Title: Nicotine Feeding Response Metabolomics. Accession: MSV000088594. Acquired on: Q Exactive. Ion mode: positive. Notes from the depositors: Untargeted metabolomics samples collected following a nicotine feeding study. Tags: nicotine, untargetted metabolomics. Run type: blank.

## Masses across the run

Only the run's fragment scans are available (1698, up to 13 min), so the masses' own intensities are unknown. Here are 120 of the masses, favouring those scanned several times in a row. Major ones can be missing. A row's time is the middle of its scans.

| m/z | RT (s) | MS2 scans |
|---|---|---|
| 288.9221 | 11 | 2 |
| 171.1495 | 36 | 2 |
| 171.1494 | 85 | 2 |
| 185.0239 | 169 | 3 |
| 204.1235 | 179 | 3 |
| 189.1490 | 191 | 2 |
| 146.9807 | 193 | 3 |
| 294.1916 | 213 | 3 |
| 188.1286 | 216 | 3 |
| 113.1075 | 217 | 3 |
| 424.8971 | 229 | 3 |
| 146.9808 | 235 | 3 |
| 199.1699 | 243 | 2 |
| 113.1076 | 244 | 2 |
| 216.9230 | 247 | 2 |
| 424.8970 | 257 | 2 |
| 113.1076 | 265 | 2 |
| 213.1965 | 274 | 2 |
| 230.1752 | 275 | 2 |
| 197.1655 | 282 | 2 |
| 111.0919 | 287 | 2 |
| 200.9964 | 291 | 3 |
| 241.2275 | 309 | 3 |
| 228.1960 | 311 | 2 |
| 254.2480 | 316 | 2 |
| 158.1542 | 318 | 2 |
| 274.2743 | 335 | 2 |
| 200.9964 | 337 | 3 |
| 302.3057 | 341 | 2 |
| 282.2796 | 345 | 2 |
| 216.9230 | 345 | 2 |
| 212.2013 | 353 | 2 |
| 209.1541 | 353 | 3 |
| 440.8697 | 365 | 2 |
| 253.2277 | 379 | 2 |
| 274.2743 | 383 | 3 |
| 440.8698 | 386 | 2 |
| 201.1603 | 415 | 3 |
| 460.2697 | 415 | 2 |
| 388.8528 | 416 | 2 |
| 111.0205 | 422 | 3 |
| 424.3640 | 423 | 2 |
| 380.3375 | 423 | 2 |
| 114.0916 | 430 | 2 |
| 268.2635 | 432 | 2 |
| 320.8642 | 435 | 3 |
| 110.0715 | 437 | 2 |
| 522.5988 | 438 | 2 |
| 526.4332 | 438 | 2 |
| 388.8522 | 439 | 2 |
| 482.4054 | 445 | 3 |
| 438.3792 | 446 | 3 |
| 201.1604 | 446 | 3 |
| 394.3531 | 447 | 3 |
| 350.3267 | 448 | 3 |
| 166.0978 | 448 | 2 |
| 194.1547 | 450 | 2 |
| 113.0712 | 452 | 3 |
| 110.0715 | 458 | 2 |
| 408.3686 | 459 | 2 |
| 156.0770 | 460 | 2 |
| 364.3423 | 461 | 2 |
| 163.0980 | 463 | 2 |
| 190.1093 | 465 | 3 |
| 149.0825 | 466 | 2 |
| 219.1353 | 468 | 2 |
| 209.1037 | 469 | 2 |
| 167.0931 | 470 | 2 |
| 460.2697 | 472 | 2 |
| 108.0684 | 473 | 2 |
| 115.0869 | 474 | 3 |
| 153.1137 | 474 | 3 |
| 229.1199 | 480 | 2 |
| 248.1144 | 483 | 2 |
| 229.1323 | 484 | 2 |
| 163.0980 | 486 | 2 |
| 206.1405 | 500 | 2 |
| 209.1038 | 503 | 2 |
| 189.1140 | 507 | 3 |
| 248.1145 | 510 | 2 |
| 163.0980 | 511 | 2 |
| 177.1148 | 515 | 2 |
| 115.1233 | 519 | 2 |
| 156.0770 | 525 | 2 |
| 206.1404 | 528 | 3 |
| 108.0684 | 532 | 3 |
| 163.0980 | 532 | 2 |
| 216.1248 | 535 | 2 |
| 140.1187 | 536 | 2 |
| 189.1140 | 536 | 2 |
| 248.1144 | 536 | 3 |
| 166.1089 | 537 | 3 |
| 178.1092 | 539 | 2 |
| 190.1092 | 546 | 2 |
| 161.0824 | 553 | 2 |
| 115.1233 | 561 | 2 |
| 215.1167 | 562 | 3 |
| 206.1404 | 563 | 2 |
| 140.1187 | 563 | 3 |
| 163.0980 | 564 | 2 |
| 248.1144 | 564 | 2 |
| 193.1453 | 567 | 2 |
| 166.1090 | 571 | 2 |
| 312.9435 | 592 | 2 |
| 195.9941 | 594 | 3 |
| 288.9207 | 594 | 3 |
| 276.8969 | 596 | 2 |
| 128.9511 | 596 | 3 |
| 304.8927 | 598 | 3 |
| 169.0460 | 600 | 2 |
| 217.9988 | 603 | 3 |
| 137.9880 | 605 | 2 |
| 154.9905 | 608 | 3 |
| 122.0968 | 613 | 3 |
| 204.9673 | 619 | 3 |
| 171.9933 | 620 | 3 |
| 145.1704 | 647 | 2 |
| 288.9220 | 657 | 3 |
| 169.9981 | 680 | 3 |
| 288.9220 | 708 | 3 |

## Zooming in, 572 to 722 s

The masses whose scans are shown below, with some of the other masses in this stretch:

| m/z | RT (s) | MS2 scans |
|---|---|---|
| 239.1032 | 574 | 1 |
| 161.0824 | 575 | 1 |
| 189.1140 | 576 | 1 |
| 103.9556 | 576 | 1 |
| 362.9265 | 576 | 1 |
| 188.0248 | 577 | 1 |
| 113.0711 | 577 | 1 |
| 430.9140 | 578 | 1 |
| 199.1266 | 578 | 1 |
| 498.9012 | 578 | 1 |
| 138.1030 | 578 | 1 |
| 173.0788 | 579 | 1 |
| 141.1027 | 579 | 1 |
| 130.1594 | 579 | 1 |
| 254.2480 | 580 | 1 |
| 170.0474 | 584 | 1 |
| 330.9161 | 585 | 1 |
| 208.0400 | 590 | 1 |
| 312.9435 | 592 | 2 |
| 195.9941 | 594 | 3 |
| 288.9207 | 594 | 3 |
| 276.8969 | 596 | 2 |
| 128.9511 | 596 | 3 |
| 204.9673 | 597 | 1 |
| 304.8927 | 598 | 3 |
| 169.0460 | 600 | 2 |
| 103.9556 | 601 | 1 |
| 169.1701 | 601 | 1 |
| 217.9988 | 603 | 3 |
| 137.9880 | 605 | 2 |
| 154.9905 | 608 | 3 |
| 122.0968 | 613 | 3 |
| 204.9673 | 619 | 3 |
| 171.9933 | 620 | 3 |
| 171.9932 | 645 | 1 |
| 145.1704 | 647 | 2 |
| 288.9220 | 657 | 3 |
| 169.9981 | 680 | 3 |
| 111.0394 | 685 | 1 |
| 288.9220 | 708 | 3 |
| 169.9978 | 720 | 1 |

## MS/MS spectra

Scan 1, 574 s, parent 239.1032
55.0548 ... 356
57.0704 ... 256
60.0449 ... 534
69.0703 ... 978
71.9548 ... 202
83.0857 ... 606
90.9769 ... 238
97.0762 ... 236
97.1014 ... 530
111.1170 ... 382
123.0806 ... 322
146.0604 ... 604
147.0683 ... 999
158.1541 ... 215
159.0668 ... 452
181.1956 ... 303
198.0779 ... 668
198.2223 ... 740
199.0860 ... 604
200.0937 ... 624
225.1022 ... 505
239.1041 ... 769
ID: Ion formula probably C10H12N6Na+. Another ion of the same compound would help confirm this.
Peaks: 239.1041 precursor; 200.0937 C10H10N5+ loss of H2NNa; 198.0779 C10H8N5+; 159.0668 C8H7N4+ loss of C2H5N2Na; 147.0683 C7H7N4+ loss of C3H5N2Na; 97.0762 C5H9N2+; 83.0857 C6H11+; 69.0703 C5H9+; 57.0704 C4H9+; 55.0548 C4H7+

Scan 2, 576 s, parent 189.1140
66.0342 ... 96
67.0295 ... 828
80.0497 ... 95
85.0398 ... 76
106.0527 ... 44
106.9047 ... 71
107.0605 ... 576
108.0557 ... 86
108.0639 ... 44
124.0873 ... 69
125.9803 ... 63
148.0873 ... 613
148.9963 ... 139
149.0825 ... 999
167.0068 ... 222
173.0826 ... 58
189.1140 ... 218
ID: Ion formula probably C10H13N4+.
Peaks: 189.1140 precursor; 173.0826 C9H9N4+ loss of CH4; 149.0825 C7H9N4+ loss of C3H4; 148.0873 C8H10N3+ loss of C2H3N; 124.0873 C6H10N3+ loss of C4H3N; 108.0557 C5H6N3+ loss of C5H7N; 107.0605 C6H7N2+ loss of C4H6N2; 80.0497 C5H6N+; 67.0295 C3H3N2+; 66.0342 C4H4N+

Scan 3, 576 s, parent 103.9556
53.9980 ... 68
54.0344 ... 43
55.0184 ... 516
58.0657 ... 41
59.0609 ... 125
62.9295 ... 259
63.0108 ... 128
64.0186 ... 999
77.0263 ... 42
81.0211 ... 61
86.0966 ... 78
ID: Unassigned.

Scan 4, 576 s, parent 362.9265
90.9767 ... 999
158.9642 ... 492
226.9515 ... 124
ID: Likely salt cluster ion.

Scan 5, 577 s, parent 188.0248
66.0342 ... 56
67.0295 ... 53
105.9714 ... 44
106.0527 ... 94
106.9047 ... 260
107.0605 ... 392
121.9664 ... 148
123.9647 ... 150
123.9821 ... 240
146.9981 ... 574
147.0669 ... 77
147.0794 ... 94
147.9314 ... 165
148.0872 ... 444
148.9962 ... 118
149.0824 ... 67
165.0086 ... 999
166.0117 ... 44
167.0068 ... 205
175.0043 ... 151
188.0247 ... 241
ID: Probably not a sample metabolite as such: iron adduct ion, FeC5H12N2O2+.

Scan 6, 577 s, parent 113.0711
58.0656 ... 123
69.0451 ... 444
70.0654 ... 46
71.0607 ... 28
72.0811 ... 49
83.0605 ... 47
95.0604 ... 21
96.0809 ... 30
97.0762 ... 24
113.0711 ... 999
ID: C5H9N2O+; most likely C5H8N2O as [M+H]+. No structure assigned.
Peaks: 113.0711 precursor; 95.0604 C5H7N2+ loss of H2O; 83.0605 C4H7N2+ loss of CH2O; 71.0607 C3H7N2+ loss of C2H2O; 70.0654 C4H8N+ loss of HNCO; 69.0451 C3H5N2+ loss of C2H4O; 58.0656 C3H8N+ loss of C2HNO
Candidates for C5H8N2O [M+H]+, with the chance of each: OCCn1ccnc1: 15%; other: 85%

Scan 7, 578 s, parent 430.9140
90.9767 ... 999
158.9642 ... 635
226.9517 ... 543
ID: Likely salt cluster ion.

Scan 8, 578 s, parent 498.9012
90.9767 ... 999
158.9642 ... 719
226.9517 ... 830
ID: Likely salt cluster ion.

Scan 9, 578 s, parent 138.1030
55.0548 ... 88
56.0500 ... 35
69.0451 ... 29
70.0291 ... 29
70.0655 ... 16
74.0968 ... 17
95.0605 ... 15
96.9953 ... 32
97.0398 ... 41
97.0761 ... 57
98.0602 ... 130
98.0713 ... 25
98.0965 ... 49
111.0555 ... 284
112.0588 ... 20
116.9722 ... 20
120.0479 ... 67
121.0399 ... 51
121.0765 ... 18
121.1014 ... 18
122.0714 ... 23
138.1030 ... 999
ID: The ion is C7H12N3+. A better scan would help confirm this.

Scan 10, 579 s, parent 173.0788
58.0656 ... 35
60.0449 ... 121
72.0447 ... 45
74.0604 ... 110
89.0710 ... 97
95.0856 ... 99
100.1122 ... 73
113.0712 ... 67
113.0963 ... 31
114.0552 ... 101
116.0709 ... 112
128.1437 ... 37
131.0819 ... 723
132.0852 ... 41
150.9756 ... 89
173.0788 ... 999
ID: Ion formula probably C6H14NaO4+. This spectrum alone may not be enough to confirm it.

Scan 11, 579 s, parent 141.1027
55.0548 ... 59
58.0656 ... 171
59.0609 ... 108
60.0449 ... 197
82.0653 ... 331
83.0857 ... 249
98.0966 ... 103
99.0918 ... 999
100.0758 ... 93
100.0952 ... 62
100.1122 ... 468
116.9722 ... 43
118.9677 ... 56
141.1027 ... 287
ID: C7H13N2O+; most likely C7H12N2O as [M+H]+. No structure assigned.
Peaks: 141.1027 precursor; 100.0758 C5H10NO+ loss of C2H3N; 99.0918 C5H11N2+ loss of C2H2O; 98.0966 C6H12N+ loss of HNCO; 83.0857 C6H11+ loss of CH2N2O; 82.0653 C5H8N+ loss of C2H5NO; 60.0449 C2H6NO+ loss of C5H7N; 59.0609 C2H7N2+ loss of C5H6O; 58.0656 C3H8N+ loss of C4H5NO; 55.0548 C4H7+ loss of C3H6N2O

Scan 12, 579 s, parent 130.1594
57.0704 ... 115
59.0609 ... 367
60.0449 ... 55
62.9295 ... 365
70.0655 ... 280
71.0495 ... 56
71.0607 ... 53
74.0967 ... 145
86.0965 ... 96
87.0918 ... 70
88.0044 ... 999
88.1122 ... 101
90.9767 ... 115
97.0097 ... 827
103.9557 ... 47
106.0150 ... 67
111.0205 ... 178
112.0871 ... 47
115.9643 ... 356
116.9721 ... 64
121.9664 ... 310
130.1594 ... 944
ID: The ion is C8H20N+. Much of the strong signal is not assigned to this ion.

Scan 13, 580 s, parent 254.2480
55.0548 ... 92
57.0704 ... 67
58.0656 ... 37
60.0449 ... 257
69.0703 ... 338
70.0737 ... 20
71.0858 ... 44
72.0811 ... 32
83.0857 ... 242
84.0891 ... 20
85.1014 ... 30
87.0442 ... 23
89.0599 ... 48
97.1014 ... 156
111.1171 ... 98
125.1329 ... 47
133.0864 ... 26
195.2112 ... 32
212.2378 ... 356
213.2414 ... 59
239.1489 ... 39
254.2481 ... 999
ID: C16H32NO+; most likely C16H31NO as [M+H]+. No structure assigned.
Peaks: 254.2481 precursor; 212.2378 C14H30N+ loss of C2H2O; 195.2112 C14H27+ loss of C2H5NO; 125.1329 C9H17+; 111.1171 C8H15+; 97.1014 C7H13+; 85.1014 C6H13+; 83.0857 C6H11+; 72.0811 C4H10N+; 71.0858 C5H11+; 69.0703 C5H9+; 60.0449 C2H6NO+; 58.0656 C3H8N+; 57.0704 C4H9+; 55.0548 C4H7+

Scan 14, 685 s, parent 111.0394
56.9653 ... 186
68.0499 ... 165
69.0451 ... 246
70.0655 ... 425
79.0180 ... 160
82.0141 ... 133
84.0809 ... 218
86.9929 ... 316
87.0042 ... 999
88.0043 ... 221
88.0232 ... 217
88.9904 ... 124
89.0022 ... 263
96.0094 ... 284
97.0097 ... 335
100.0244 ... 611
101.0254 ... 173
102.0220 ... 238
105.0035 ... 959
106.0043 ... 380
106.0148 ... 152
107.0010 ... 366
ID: No annotation.

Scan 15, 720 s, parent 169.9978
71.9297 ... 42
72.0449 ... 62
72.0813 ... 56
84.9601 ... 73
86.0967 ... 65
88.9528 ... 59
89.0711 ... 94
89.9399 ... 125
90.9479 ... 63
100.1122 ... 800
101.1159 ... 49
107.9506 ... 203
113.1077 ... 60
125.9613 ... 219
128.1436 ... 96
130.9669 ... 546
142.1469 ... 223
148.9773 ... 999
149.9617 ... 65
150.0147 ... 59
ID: Unknown.

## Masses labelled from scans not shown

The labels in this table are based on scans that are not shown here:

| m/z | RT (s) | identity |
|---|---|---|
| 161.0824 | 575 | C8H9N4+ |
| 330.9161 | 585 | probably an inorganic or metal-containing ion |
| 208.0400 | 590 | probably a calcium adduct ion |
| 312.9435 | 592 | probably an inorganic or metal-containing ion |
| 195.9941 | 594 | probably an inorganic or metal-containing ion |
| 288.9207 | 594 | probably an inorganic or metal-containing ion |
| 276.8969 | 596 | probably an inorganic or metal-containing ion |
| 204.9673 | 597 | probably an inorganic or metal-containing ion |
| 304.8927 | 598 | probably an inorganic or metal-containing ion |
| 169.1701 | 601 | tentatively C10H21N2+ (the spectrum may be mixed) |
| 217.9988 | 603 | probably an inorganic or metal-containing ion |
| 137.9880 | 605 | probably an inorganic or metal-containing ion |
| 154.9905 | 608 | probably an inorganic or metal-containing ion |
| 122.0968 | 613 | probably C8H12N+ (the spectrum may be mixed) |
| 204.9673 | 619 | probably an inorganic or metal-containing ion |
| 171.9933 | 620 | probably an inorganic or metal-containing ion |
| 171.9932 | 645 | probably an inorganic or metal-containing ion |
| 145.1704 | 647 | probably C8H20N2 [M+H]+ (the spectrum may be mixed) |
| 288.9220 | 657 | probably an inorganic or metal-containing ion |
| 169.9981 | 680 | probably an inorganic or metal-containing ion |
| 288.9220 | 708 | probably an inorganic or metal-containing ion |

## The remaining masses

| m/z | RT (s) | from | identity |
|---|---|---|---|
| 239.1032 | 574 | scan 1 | tentatively C10H12N6Na+ |
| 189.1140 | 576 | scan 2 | tentatively C10H13N4+ |
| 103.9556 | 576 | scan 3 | unlabelled |
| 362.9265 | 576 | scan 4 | probably a salt cluster ion |
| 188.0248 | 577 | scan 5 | probably an iron adduct ion |
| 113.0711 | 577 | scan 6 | probably C5H8N2O [M+H]+ |
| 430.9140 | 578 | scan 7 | probably a salt cluster ion |
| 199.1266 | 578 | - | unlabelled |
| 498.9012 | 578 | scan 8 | probably a salt cluster ion |
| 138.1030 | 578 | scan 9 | probably C7H12N3+ |
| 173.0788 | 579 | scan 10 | tentatively C6H14NaO4+ |
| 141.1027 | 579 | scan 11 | probably C7H12N2O [M+H]+ |
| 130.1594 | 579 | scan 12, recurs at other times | probably C8H20N+ (the spectrum may be mixed) (perhaps background, or a peak's tail) |
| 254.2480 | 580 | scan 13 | probably C16H31NO [M+H]+ |
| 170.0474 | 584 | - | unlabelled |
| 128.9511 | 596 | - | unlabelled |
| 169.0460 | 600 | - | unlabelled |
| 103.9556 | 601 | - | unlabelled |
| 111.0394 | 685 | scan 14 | unlabelled |
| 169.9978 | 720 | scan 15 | unlabelled |